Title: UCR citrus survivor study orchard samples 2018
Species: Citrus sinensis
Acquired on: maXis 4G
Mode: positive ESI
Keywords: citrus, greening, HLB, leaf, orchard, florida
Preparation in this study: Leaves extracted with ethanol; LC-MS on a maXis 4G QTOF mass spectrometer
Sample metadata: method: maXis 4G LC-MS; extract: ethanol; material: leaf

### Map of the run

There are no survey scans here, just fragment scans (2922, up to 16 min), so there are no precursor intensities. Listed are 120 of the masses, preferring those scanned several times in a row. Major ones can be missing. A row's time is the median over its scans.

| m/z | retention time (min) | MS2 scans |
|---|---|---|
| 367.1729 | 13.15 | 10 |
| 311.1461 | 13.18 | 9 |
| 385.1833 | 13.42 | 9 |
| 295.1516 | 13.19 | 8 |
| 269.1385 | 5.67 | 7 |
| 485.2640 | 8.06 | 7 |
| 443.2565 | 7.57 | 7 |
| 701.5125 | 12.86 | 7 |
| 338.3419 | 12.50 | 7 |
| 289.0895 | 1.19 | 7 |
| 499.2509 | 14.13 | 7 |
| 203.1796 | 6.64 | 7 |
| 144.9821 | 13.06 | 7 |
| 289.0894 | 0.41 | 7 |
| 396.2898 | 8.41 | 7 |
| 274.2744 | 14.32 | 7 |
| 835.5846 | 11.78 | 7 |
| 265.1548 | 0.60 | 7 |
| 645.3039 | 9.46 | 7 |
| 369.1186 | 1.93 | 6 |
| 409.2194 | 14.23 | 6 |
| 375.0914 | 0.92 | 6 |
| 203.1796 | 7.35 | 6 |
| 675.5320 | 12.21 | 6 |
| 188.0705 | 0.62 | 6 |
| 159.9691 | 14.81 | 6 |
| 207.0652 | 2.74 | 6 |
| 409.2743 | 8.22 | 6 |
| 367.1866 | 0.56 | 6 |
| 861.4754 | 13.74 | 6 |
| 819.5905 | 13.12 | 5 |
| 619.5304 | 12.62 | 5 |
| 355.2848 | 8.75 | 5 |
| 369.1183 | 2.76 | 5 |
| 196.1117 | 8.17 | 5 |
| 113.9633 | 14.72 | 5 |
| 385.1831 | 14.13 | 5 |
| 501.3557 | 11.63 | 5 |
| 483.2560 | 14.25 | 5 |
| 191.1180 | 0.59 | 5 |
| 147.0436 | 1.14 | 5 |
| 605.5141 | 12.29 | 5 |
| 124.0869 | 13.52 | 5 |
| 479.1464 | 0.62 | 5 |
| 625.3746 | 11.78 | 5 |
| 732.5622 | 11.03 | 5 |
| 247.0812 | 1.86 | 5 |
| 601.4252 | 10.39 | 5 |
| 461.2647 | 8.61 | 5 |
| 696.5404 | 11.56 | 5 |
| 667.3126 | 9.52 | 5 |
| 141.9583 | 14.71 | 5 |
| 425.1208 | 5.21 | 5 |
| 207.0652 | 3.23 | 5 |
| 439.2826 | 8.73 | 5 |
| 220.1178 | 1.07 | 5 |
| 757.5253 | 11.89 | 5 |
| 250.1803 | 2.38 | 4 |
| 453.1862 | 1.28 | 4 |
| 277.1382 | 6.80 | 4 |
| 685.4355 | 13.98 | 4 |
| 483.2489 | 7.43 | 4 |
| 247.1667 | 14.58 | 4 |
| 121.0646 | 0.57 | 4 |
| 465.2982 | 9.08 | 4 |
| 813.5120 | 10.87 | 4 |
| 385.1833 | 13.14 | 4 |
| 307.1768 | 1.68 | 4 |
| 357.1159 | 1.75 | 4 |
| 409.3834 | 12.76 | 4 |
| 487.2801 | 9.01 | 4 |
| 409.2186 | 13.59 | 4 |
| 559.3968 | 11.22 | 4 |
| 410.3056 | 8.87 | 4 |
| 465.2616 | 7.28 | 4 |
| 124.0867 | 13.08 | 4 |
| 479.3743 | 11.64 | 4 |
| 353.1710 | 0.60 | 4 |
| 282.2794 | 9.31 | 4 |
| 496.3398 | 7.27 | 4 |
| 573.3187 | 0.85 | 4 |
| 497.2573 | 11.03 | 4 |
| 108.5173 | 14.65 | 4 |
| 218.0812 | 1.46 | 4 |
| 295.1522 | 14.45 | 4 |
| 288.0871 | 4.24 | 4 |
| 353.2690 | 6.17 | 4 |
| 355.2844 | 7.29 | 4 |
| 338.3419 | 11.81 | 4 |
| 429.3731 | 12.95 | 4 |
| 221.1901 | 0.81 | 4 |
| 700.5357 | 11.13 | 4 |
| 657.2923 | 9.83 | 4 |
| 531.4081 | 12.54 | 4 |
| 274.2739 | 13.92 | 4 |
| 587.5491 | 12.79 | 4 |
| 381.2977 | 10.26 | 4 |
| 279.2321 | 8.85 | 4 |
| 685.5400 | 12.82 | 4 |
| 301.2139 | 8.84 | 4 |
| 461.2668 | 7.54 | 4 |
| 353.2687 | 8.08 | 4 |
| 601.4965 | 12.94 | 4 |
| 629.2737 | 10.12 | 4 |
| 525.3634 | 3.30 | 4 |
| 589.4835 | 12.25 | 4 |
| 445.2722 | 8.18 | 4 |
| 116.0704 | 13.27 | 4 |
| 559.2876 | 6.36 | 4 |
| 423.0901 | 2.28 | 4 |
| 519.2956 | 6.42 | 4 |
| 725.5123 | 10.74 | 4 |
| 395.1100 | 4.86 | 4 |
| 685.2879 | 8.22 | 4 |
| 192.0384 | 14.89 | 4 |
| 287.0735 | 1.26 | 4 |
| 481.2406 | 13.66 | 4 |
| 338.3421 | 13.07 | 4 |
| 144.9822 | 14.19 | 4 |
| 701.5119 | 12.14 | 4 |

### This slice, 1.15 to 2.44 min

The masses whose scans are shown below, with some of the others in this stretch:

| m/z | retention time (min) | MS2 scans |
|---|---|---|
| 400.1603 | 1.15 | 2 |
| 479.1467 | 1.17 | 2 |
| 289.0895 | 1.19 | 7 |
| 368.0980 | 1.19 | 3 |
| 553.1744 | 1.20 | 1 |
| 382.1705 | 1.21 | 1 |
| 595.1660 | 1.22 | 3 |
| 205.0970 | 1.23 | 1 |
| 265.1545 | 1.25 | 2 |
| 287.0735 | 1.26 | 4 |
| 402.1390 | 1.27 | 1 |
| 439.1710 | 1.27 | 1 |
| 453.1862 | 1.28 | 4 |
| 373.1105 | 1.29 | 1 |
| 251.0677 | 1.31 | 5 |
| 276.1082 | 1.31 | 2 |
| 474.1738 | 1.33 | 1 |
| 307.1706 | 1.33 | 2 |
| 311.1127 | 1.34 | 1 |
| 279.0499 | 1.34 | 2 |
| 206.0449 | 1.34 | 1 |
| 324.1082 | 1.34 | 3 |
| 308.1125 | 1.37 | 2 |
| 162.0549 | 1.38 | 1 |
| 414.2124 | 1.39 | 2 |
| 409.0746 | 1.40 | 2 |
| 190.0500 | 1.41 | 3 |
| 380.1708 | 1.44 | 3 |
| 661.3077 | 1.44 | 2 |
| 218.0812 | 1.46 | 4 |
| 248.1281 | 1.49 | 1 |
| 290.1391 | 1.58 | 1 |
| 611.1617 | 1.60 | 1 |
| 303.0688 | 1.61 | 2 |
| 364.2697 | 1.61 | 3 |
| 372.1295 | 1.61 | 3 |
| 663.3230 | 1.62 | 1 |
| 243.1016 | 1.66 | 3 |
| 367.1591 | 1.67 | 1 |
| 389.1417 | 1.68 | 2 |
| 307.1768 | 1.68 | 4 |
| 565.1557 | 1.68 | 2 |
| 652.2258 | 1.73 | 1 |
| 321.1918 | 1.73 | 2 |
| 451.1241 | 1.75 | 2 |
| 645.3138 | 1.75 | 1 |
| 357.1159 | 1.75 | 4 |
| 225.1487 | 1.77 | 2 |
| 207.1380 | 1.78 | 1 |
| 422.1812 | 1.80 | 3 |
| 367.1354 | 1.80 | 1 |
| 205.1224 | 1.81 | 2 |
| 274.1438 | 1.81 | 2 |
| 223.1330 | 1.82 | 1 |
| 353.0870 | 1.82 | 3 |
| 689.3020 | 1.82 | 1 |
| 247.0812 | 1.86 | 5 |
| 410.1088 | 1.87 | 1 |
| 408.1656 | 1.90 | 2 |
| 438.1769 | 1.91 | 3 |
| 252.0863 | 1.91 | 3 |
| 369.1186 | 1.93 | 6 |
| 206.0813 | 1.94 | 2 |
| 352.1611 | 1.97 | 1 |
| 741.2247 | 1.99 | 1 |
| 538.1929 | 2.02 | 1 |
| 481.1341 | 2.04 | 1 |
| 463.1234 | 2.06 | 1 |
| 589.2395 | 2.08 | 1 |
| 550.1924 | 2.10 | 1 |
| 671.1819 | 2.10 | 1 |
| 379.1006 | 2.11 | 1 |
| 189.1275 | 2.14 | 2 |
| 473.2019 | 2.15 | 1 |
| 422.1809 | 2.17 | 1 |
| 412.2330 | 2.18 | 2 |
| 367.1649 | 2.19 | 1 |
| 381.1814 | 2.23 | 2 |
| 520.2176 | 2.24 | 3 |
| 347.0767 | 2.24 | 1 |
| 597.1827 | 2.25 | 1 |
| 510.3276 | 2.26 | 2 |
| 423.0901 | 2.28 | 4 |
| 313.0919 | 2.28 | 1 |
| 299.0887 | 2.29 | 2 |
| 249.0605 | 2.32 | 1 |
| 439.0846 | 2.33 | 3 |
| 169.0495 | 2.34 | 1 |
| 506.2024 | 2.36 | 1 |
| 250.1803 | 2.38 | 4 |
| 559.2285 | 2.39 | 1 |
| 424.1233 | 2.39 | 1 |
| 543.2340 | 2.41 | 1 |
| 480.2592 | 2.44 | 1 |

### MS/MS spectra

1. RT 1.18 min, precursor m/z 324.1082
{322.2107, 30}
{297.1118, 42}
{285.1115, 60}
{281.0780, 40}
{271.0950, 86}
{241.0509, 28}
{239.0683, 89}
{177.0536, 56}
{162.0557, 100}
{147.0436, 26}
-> Ion formula C15H18NO7+; adduct and structure open. A better scan would help confirm this.

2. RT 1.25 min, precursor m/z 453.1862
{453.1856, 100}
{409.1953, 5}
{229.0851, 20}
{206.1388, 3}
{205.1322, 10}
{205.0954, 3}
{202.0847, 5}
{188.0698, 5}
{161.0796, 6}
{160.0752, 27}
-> Likely formula C21H28N2O9 ([M+H]+, ion C21H29N2O9+).
Peaks:
  453.1856: C21H29N2O9+ (precursor)
  409.1953: C20H29N2O7+
  229.0851: C14H13O3+
  206.1388: C9H20NO4+
  188.0698: C11H10NO2+
  160.0752: C10H10NO+
Structure candidates for C21H28N2O9 [M+H]+, most likely first:
  CN(C)CCc1c[nH]c2ccc(OC3OC(COC(=O)CC(=O)O)C(O)C(O)C3O)cc12 (in silico): 12%
  CN(C)CCc1c[nH]c2cccc(OC3OC(COC(=O)CC(=O)O)C(O)C(O)C3O)c12 (in silico): 6%
  other: 82%

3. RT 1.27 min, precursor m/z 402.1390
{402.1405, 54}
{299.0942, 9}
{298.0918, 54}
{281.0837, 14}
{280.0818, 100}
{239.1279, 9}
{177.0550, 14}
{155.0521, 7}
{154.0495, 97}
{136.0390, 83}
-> Likely formula C17H23NO10 ([M+H]+, ion C17H24NO10+).
Peaks:
  402.1405: C17H24NO10+ (precursor)
  298.0918: C13H16NO7+
  280.0818: C13H14NO6+
  239.1279: C13H19O4+
  177.0550: C10H9O3+
  154.0495: C7H8NO3+
  136.0390: C7H6NO2+
Structure candidates for C17H23NO10 [M+H]+, most likely first:
  CC(C)(OC1OC(COC(=O)c2cc(N)ccc2O)C(O)C(O)C1O)C(=O)O (in silico): 16%
  CC(CC(=O)O)OC1OC(COC(=O)c2cc(N)ccc2O)C(O)C(O)C1O (in silico): 3%
  other: 81%

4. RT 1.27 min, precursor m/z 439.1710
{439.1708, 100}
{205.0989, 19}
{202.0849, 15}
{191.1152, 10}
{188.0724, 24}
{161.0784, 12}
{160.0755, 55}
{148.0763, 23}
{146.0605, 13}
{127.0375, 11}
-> Likely formula C20H26N2O9 ([M+H]+, ion C20H27N2O9+). A better scan would help confirm this.
Peaks:
  439.1708: C20H27N2O9+ (precursor)
  160.0755: C10H10NO+
  148.0763: C9H10NO+
  146.0605: C9H8NO+
Structure candidates for C20H26N2O9 [M+H]+, most likely first:
  CNCCc1c[nH]c2ccc(OC3OC(COC(=O)CC(=O)O)C(O)C(O)C3O)cc12 (in silico): 16%
  other: 84%

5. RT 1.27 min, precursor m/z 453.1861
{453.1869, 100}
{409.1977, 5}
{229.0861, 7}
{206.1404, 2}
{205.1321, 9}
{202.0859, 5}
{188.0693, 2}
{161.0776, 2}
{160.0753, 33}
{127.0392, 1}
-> Likely formula C21H28N2O9 ([M+H]+, ion C21H29N2O9+).
Peaks:
  453.1869: C21H29N2O9+ (precursor)
  409.1977: C20H29N2O7+
  229.0861: C14H13O3+
  202.0859: C12H12NO2+
  160.0753: C10H10NO+
  127.0392: C6H7O3+
Structure candidates for C21H28N2O9 [M+H]+, most likely first:
  CN(C)CCc1c[nH]c2ccc(OC3OC(COC(=O)CC(=O)O)C(O)C(O)C3O)cc12 (in silico): 12%
  CN(C)CCc1c[nH]c2cccc(OC3OC(COC(=O)CC(=O)O)C(O)C(O)C3O)c12 (in silico): 6%
  other: 82%

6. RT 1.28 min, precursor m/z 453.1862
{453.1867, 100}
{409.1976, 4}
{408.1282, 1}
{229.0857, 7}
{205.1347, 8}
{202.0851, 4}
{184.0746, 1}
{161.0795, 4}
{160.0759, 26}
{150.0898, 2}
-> Ion formula probably C24H30NaO7+. A better scan would help confirm this.

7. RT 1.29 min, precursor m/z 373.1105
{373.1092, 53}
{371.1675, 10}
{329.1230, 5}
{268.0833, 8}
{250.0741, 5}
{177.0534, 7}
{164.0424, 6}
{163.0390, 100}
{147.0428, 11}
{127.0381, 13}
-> Ion formula probably C14H22NaO10+. A better scan would help confirm this.
Peaks:
  373.1092: C14H22NaO10+ (precursor)
  163.0390: C9H7O3+
  127.0381: C6H7O3+

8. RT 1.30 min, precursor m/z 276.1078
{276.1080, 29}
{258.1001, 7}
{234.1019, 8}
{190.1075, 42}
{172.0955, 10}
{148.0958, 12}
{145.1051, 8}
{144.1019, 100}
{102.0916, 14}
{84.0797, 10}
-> Likely formula C11H17NO7 ([M+H]+, ion C11H18NO7+). Class: Carboxylic acids and derivatives.
Peaks:
  276.1080: C11H18NO7+ (precursor)
  190.1075: C8H16NO4+
  148.0958: C6H14NO3+
  144.1019: C7H14NO2+
  102.0916: C5H12NO+

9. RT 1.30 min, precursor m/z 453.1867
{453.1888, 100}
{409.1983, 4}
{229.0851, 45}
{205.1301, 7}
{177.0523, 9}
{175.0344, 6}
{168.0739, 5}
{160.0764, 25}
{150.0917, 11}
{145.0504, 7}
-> Ion formula probably C24H30NaO7+. A better scan would help confirm this.
Peaks:
  453.1888: C24H30NaO7+ (precursor)
  409.1983: C23H30NaO5+
  229.0851: C14H13O3+
  177.0523: C8H10NaO3+
  145.0504: C6H9O4+

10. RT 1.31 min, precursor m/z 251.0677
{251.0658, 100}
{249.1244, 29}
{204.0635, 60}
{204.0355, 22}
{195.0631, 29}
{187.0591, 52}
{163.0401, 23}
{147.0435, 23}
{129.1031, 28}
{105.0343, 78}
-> Unknown.

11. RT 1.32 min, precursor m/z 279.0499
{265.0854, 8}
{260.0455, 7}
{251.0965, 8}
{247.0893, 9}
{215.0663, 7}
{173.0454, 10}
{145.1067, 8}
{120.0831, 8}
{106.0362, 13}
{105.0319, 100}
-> Ion formula probably C13H11O7+. A better scan would help confirm this. Some main peaks are unassigned, so the spectrum may be mixed.

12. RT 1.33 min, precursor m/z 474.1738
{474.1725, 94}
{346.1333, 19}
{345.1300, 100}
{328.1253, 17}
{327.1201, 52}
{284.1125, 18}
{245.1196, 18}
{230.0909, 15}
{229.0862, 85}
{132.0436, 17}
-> [M+H]+ of C20H23N7O7; a weak lead is Folinic acid, Nc1nc(=O)c2c([nH]1)NCC(CNc1ccc(C(=O)NC(CCC(=O)O)C(=O)O)cc1)N2C=O or something close to it. A better scan would help confirm this.
Peaks:
  474.1725: C20H24N7O7+ (precursor)
  345.1300: C15H17N6O4+
  327.1201: C15H15N6O3+
  284.1125: C13H18NO6+
  229.0862: C14H13O3+
  132.0436: C8H6NO+
Structure candidates for C20H23N7O7 [M+H]+, most likely first:
  Folinic acid, Nc1nc(=O)c2c([nH]1)NCC(CNc1ccc(C(=O)NC(CCC(=O)O)C(=O)O)cc1)N2C=O: 24%
  10-Formyltetrahydrofolate, Nc1nc2c(c(=O)[nH]1)NC(CN(C=O)c1ccc(C(=O)NC(CCC(=O)O)C(=O)O)cc1)CN2: 17%
  CN1C(=O)c2nc(N)nc(=O)n2CC1CNc1ccc(C(=O)NC(CCC(=O)O)C(=O)O)cc1: 4%
  other: 55%

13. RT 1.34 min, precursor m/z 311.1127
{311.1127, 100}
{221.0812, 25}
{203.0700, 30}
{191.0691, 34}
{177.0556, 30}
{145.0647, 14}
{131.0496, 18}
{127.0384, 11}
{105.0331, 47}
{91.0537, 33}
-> Ion formula probably C15H19O7+.
Peaks:
  311.1127: C15H19O7+ (precursor)
  221.0812: C12H13O4+
  203.0700: C12H11O3+
  145.0647: C10H9O+
  131.0496: C9H7O+
  127.0384: C6H7O3+
  105.0331: C7H5O+
  91.0537: C7H7+

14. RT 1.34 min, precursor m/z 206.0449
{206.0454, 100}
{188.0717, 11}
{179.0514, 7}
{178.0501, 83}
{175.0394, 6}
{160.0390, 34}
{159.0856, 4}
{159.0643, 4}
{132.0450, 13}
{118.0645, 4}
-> Likely formula C10H7NO4 ([M+H]+, ion C10H8NO4+). A better scan would help confirm this.
Peaks:
  206.0454: C10H8NO4+ (precursor)
  178.0501: C9H8NO3+
  160.0390: C9H6NO2+
  132.0450: C8H6NO+
  118.0645: C8H8N+
Structure candidates for C10H7NO4 [M+H]+, most likely first:
  xanthurenic acid, O=C(O)c1cc(O)c2cccc(O)c2n1: 23%
  6-hydroxykynurenic acid, O=C(O)c1cc(=O)c2cc(O)ccc2[nH]1: 9%
  other: 68%

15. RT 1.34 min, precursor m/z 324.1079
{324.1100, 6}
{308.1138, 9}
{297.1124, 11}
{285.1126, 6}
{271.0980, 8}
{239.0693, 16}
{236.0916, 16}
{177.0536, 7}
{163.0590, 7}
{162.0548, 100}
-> Likely formula C15H17NO7 ([M+H]+, ion C15H18NO7+).
Peaks:
  324.1100: C15H18NO7+ (precursor)
  236.0916: C12H14NO4+
  177.0536: C10H9O3+
  162.0548: C9H8NO2+

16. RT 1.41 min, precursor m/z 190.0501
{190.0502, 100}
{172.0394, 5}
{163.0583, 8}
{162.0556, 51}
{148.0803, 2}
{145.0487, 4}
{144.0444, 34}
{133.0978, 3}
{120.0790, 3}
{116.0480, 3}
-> Tentatively Kynurenic acid, O=C(O)c1cc(=O)c2ccccc2[nH]1 (C10H7NO3, [M+H]+). A better scan would help confirm this.
Peaks:
  190.0502: C10H8NO3+ (precursor)
  172.0394: C10H6NO2+
  162.0556: C9H8NO2+
  144.0444: C9H6NO+
Structure candidates for C10H7NO3 [M+H]+, most likely first:
  Kynurenic acid, O=C(O)c1cc(=O)c2ccccc2[nH]1: 54%
  8-hydroxy-2-quinolinecarboxylic acid, O=C(O)c1ccc2cccc(O)c2n1: 10%
  other: 36%

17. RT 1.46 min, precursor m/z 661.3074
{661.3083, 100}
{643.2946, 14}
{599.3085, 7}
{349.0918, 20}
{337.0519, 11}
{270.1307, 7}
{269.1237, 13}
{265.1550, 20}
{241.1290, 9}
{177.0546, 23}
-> Neutral losses: H2O to 643.2946.

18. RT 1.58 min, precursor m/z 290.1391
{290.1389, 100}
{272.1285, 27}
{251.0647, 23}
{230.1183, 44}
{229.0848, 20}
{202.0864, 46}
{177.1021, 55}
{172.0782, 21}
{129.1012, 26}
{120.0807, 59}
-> Likely formula C16H19NO4 ([M+H]+, ion C16H20NO4+). Class: Quinolines and derivatives.
Peaks:
  290.1389: C16H20NO4+ (precursor)
  272.1285: C16H18NO3+
  230.1183: C14H16NO2+
  229.0848: C14H13O3+
  202.0864: C12H12NO2+
  120.0807: C8H10N+

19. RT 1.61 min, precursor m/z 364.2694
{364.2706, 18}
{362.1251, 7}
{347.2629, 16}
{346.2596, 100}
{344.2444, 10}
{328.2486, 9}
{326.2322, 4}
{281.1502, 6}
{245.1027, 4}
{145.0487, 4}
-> Likely formula C18H37NO6 ([M+H]+, ion C18H38NO6+).
Peaks:
  364.2706: C18H38NO6+ (precursor)
  346.2596: C18H36NO5+
  328.2486: C18H34NO4+
  145.0487: C6H9O4+
Structure candidates for C18H37NO6 [M+H]+, most likely first:
  OCCCC(O)CCCCCCCCC(O)C1NC(CO)C(O)C1O: 11%
  OCCCC(O)C(O)CCCCCCCCC1NC(CO)C(O)C1O: 4%
  OCCCCC(O)CCCCCCCC(O)C1NC(CO)C(O)C1O (in silico): 4%
  other: 81%

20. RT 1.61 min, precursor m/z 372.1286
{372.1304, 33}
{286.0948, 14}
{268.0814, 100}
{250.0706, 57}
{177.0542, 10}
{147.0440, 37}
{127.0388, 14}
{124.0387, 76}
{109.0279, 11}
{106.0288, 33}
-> Likely formula C16H21NO9 ([M+H]+, ion C16H22NO9+).
Peaks:
  372.1304: C16H22NO9+ (precursor)
  268.0814: C12H14NO6+
  250.0706: C12H12NO5+
  177.0542: C10H9O3+
  147.0440: C9H7O2+
  127.0388: C6H7O3+
  124.0387: C6H6NO2+
  109.0279: C6H5O2+
  106.0288: C6H4NO+
Structure candidates for C16H21NO9 [M+H]+, most likely first:
  CC(C)(OC1OC(COC(=O)c2cccnc2)C(O)C(O)C1O)C(=O)O (in silico): 13%
  other: 87%

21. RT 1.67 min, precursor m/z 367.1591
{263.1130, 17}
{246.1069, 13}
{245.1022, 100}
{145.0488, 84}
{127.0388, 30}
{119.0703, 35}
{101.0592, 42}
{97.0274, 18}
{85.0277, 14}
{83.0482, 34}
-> Likely formula C15H26O10 ([M+H]+, ion C15H27O10+). Class: Saccharolipids.
Peaks:
  263.1130: C11H19O7+
  245.1022: C11H17O6+
  145.0488: C6H9O4+
  127.0388: C6H7O3+
  119.0703: C5H11O3+
  101.0592: C5H9O2+
  97.0274: C5H5O2+
  85.0277: C4H5O2+
  83.0482: C5H7O+

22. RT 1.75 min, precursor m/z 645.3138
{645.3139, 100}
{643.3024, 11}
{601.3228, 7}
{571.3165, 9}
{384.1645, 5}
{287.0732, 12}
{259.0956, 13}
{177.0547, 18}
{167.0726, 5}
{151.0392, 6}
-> Neutral losses: CO2 to 601.3228.

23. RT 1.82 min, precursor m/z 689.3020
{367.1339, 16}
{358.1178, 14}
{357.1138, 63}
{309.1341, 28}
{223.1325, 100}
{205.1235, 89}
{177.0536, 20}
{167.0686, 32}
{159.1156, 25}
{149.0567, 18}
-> Not annotated.

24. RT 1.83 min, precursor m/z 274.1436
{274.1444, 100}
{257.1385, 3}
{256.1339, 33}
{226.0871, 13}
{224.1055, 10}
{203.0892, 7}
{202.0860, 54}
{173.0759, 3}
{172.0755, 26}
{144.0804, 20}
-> Likely formula C16H19NO3 ([M+H]+, ion C16H20NO3+). Class: Quinolines and derivatives.
Peaks:
  274.1444: C16H20NO3+ (precursor)
  256.1339: C16H18NO2+
  226.0871: C14H12NO2+
  202.0860: C12H12NO2+
  172.0755: C11H10NO+
  144.0804: C10H10N+
Structure candidates, most likely first:
  COc1c(CC2OC2(C)C)c(=O)n(C)c2ccccc12 as [M+H]+: 14%
  Edulinine, COc1c(CC(O)C(C)(C)O)c(=O)n(C)c2ccccc12 as [M+H-H2O]+: 11%
  Orijanone, COc1c(CC(=O)C(C)C)c(=O)n(C)c2ccccc12 as [M+H]+: 11%
  COc1c2c(nc3c(C)cccc13)OC(C(C)(C)O)C2 as [M+H]+ (in silico): 6%
  other: 58%

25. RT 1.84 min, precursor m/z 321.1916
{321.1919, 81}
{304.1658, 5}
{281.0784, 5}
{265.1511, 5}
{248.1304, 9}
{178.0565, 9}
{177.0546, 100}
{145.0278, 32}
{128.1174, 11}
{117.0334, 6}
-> Likely formula C16H24N4O3 ([M+H]+, ion C16H25N4O3+). Class: Cinnamic acids and derivatives.
Peaks:
  321.1919: C16H25N4O3+ (precursor)
  304.1658: C16H22N3O3+
  177.0546: C10H9O3+
  145.0278: C9H5O2+
  128.1174: C6H14N3+
  117.0334: C8H5O+
Structure candidates for C16H24N4O3 [M+H]+, most likely first:
  CN=C(N)NCCCCNC(=O)C=Cc1ccc(O)c(OC)c1 (in silico): 20%
  other: 80%

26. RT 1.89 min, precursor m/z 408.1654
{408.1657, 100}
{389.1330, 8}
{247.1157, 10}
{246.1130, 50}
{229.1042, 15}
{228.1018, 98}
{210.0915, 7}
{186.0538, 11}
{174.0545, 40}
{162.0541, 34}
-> Likely formula C20H25NO8 ([M+H]+, ion C20H26NO8+).
Peaks:
  408.1657: C20H26NO8+ (precursor)
  246.1130: C14H16NO3+
  228.1018: C14H14NO2+
  210.0915: C14H12NO+
  174.0545: C10H8NO2+
  162.0541: C9H8NO2+

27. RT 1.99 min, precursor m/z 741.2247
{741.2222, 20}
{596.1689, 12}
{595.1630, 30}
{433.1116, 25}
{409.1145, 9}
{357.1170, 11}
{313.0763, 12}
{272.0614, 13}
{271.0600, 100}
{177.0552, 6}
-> Ion formula C33H41O19+; adduct and structure open. Class: Flavonoids.
Peaks:
  741.2222: C33H41O19+ (precursor)
  595.1630: C27H31O15+
  433.1116: C21H21O10+
  357.1170: C16H21O9+
  313.0763: C10H17O11+
  271.0600: C15H11O5+
  177.0552: C10H9O3+

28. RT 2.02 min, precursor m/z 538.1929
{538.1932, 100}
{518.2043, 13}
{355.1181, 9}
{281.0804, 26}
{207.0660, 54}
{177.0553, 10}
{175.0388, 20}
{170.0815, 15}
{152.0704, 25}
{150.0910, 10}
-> Likely formula C25H31NO12 ([M+H]+, ion C25H32NO12+).
Peaks:
  538.1932: C25H32NO12+ (precursor)
  355.1181: C20H19O6+
  281.0804: C17H13O4+
  207.0660: C11H11O4+
  177.0553: C10H9O3+
  175.0388: C10H7O3+
  170.0815: C8H12NO3+
  152.0704: C8H10NO2+
  150.0910: C9H12NO+
Structure candidates for C25H31NO12 [M+H]+, most likely first:
  COc1cc(C=CC(=O)OCC2OC(OCc3cnc(C)c(O)c3CO)C(O)C(O)C2O)cc(OC)c1O (in silico): 18%
  other: 82%

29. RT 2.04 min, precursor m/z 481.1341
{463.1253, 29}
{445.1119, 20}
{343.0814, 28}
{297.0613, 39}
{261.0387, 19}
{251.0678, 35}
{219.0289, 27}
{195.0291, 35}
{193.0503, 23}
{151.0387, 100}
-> Likely formula C22H24O12 ([M+H]+, ion C22H25O12+).
Peaks:
  445.1119: C22H21O10+
  343.0814: C18H15O7+
  297.0613: C13H13O8+
  261.0387: C13H9O6+
  219.0289: C11H7O5+
  195.0291: C9H7O5+
  193.0503: C10H9O4+
  151.0387: C8H7O3+

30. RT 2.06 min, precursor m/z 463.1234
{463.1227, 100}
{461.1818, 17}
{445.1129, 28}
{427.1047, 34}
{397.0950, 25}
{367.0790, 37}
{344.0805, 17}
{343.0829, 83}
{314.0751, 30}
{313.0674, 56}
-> Appears at about the same time as scan 29, and the two masses fit one molecule, C22H24O12, as [M+H]+ there and [M+H-H2O]+ here. So this ion is probably C22H23O11+.

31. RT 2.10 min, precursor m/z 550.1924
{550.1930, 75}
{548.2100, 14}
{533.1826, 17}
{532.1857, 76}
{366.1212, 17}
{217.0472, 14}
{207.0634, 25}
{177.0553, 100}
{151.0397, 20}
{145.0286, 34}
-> Ion formula probably C26H32NO12+. A better scan would help confirm this.

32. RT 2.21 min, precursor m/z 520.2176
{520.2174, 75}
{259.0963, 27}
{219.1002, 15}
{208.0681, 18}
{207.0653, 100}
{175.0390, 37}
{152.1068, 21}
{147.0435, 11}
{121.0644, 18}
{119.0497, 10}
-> Likely formula C26H33NO10 ([M+H]+, ion C26H34NO10+). Class: Cinnamic acids and derivatives.
Peaks:
  520.2174: C26H34NO10+ (precursor)
  259.0963: C15H15O4+
  207.0653: C11H11O4+
  175.0390: C10H7O3+
  152.1068: C9H14NO+
  147.0435: C9H7O2+
  121.0644: C8H9O+
  119.0497: C8H7O+
Structure candidates for C26H33NO10 [M+H]+, most likely first:
  CNCCc1ccc(OC2OC(COC(=O)C=Cc3cc(OC)c(O)c(OC)c3)C(O)C(O)C2O)cc1 (in silico): 21%
  other: 79%

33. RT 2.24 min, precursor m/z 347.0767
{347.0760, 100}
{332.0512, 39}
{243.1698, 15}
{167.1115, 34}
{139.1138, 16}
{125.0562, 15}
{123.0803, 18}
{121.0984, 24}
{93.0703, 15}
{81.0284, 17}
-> Ion formula C17H15O8+; adduct and structure open. A better scan would help confirm this.

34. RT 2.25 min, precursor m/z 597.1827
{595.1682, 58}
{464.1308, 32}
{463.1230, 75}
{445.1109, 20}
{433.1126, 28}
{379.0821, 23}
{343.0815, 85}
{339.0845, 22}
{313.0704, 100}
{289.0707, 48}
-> Likely formula C27H32O15 ([M+H]+, ion C27H33O15+).
Peaks:
  464.1308: C22H24O11+•
  463.1230: C22H23O11+
  445.1109: C22H21O10+
  433.1126: C21H21O10+
  343.0815: C18H15O7+
  313.0704: C17H13O6+
  289.0707: C15H13O6+
Structure candidates for C27H32O15 [M+H]+, most likely first:
  Neoeriocitrin, CC1OC(OC2C(Oc3cc(O)c4c(c3)OC(c3ccc(O)c(O)c3)CC4=O)OC(CO)C(O)C2O)C(O)C(O)C1O: 17%
  CC1OC(OC2C(Oc3cc(O)c4c(c3)OC(c3ccc(O)cc3)C(O)C4=O)OC(CO)C(O)C2O)C(O)C(O)C1O: 6%
  CC1OC(OC2C(OC3=Cc4c(O)cc(O)cc4OC3c3ccc(O)c(O)c3)OC(CO)C(O)C2O)C(O)C(O)C1O: 5%
  other: 72%

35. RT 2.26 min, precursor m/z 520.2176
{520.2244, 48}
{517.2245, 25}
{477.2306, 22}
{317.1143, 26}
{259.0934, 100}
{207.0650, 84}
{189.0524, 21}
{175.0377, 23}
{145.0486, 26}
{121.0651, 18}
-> Ion formula C26H34NO10+; adduct and structure open. A better scan would help confirm this.

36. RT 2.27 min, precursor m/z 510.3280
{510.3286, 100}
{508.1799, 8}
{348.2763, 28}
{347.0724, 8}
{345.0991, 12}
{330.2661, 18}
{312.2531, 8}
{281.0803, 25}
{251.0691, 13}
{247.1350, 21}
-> Ion formula C24H48NO10+; adduct and structure open. A better scan would help confirm this.

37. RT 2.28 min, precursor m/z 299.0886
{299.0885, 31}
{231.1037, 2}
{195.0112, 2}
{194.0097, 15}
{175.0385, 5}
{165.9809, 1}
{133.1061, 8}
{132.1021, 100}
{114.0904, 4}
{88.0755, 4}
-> Likely formula C13H18N2O2S2 ([M+H]+, ion C13H19N2O2S2+). Class: Benzothiazoles.
Peaks:
  299.0885: C13H19N2O2S2+ (precursor)
  194.0097: C9H8NS2+
  132.1021: C6H14NO2+
  114.0904: C6H12NO+
  88.0755: C4H10NO+
Structure candidates for C13H18N2O2S2 [M+H]+, most likely first:
  OCCN(CCO)CCSc1nc2ccccc2s1 (in silico): 21%
  other: 79%

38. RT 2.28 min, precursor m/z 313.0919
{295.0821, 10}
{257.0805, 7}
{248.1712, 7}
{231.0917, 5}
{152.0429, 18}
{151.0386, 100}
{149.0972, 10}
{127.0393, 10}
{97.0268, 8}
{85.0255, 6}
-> Likely formula C14H16O8 ([M+H]+, ion C14H17O8+).
Peaks:
  295.0821: C14H15O7+
  151.0386: C8H7O3+
  127.0393: C6H7O3+

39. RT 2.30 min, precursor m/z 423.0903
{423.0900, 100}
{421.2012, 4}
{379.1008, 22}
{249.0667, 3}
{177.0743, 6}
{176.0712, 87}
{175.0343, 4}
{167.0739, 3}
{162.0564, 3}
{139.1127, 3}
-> Ion formula probably C17H20NaO11+.

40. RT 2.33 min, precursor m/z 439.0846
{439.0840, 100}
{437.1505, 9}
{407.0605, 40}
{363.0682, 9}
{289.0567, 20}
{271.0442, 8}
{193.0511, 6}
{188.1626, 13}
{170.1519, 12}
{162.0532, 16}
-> Ion formula probably C17H20NaO12+. A better scan would help confirm this.

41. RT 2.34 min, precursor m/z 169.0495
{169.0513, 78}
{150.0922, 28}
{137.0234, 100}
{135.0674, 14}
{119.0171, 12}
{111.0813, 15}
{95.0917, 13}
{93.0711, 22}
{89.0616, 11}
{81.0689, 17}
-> Neutral losses: CH4O to 137.0234.

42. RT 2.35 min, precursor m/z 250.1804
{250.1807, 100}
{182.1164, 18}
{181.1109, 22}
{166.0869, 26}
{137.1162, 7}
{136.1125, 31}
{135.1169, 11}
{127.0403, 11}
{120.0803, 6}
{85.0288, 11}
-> Small ions: 166.0869 C9H12NO2+, 136.1125 C9H14N+, 135.1169 C10H15+, 120.0803 C8H10N+, 85.0288 C4H5O2+. Often a marker: 120.0803 (phenylalanine immonium); isomers are possible.

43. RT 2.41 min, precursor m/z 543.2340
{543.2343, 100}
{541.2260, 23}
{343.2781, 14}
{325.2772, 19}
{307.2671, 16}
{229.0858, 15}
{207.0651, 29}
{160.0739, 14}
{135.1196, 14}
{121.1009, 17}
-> Ion formula probably C28H35N2O9+. A better scan would help confirm this.

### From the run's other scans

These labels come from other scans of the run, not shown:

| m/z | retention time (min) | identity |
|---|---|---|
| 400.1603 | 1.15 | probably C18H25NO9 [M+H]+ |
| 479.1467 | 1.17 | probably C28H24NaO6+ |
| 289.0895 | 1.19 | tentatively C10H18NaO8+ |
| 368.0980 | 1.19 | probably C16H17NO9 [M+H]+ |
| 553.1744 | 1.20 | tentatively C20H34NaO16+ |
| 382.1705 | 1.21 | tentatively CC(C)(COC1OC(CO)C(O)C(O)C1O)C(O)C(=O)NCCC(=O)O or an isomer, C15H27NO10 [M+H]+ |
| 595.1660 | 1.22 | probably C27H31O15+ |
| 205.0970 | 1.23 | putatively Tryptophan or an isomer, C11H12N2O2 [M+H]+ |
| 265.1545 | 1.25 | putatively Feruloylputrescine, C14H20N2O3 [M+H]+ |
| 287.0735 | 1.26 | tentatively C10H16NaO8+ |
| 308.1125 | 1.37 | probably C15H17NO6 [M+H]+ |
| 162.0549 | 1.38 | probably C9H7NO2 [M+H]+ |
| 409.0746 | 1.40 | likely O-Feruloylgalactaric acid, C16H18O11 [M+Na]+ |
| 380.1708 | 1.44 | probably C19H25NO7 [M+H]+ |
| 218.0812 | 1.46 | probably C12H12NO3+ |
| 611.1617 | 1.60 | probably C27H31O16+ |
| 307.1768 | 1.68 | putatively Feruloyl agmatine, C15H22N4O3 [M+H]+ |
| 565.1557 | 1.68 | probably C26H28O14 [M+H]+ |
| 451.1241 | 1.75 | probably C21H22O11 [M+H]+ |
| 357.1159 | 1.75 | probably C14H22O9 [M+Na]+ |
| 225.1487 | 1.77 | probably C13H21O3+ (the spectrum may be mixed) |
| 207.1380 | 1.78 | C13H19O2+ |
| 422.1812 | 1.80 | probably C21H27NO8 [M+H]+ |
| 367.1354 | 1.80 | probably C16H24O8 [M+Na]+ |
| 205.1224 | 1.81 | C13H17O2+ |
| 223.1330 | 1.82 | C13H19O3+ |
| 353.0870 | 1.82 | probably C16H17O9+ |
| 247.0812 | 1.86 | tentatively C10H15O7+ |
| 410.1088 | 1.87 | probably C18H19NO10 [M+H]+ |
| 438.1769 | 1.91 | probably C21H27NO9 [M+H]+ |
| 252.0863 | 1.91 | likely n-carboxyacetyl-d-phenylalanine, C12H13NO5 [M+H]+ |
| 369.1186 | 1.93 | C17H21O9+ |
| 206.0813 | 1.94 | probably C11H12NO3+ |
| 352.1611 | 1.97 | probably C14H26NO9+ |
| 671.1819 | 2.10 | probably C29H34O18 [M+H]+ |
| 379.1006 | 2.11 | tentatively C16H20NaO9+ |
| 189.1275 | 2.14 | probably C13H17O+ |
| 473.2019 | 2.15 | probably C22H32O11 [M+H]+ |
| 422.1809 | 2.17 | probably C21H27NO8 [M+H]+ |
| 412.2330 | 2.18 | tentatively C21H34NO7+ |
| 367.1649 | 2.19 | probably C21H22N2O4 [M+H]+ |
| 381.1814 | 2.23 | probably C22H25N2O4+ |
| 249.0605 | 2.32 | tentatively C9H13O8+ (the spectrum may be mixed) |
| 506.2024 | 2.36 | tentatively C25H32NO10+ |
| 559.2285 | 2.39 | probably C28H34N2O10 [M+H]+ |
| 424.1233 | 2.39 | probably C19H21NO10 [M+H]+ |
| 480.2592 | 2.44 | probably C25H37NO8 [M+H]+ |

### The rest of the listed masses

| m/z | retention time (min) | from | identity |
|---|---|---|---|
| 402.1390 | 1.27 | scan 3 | probably C17H23NO10 [M+H]+ |
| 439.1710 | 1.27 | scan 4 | probably C20H26N2O9 [M+H]+ |
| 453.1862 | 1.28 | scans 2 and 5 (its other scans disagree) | probably C21H28N2O9 [M+H]+ |
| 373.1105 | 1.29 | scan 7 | tentatively C14H22NaO10+ |
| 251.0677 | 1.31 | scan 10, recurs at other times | not assigned (perhaps background, or a peak's tail) |
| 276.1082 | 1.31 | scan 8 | probably C11H17NO7 [M+H]+ |
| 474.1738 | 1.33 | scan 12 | tentatively Folinic acid or an isomer, C20H23N7O7 [M+H]+ |
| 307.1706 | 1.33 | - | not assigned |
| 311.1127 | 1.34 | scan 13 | tentatively C15H19O7+ |
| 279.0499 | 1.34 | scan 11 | tentatively C13H11O7+ (the spectrum may be mixed) |
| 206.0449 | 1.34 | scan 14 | probably C10H7NO4 [M+H]+ |
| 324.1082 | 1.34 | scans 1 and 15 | probably C15H17NO7 [M+H]+ |
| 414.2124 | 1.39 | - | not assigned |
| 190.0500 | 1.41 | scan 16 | tentatively Kynurenic acid, C10H7NO3 [M+H]+ |
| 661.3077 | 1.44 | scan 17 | not assigned |
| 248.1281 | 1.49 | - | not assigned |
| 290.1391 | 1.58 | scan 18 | probably C16H19NO4 [M+H]+ |
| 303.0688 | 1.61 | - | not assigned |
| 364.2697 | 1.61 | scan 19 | probably C18H37NO6 [M+H]+ |
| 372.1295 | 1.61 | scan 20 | probably C16H21NO9 [M+H]+ |
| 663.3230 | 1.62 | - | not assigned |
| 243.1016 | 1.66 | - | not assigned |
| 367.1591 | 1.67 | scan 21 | probably C15H26O10 [M+H]+ |
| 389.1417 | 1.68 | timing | probably [M+Na]+ of the molecule that gives 367.1591 (C15H26O10) |
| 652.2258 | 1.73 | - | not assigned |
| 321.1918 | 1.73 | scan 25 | probably C16H24N4O3 [M+H]+ |
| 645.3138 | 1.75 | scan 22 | not assigned |
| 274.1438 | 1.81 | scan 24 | probably C16H19NO3 [M+H]+ |
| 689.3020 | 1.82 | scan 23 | not assigned |
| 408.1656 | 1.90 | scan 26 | probably C20H25NO8 [M+H]+ |
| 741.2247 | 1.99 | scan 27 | C33H41O19+ |
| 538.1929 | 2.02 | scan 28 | probably C25H31NO12 [M+H]+ |
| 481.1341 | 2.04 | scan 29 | probably C22H24O12 [M+H]+ |
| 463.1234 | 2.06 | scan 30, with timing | probably [M+H-H2O]+ of the molecule that gives 481.1341 (C22H24O12) |
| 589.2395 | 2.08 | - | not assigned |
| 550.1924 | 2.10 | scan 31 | tentatively C26H32NO12+ |
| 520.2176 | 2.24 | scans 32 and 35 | probably C26H33NO10 [M+H]+ |
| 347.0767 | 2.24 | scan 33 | probably C17H15O8+ |
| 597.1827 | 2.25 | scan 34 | probably C27H32O15 [M+H]+ |
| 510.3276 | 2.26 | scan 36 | probably C24H48NO10+ |
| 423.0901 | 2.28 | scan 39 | tentatively C17H20NaO11+ |
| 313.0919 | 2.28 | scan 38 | probably C14H16O8 [M+H]+ |
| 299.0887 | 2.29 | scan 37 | probably C13H18N2O2S2 [M+H]+ |
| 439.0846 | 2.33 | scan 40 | tentatively C17H20NaO12+ |
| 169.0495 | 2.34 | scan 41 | not assigned |
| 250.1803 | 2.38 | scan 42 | not assigned |
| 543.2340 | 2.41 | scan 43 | tentatively C28H35N2O9+ |

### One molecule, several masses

- At 1.67 min, 2 masses probably come from one molecule, C15H26O10: 367.1591 [M+H]+ and 389.1417 [M+Na]+.
- At 2.04 min, 2 masses probably come from one molecule, C22H24O12: 481.1341 [M+H]+ and 463.1234 [M+H-H2O]+.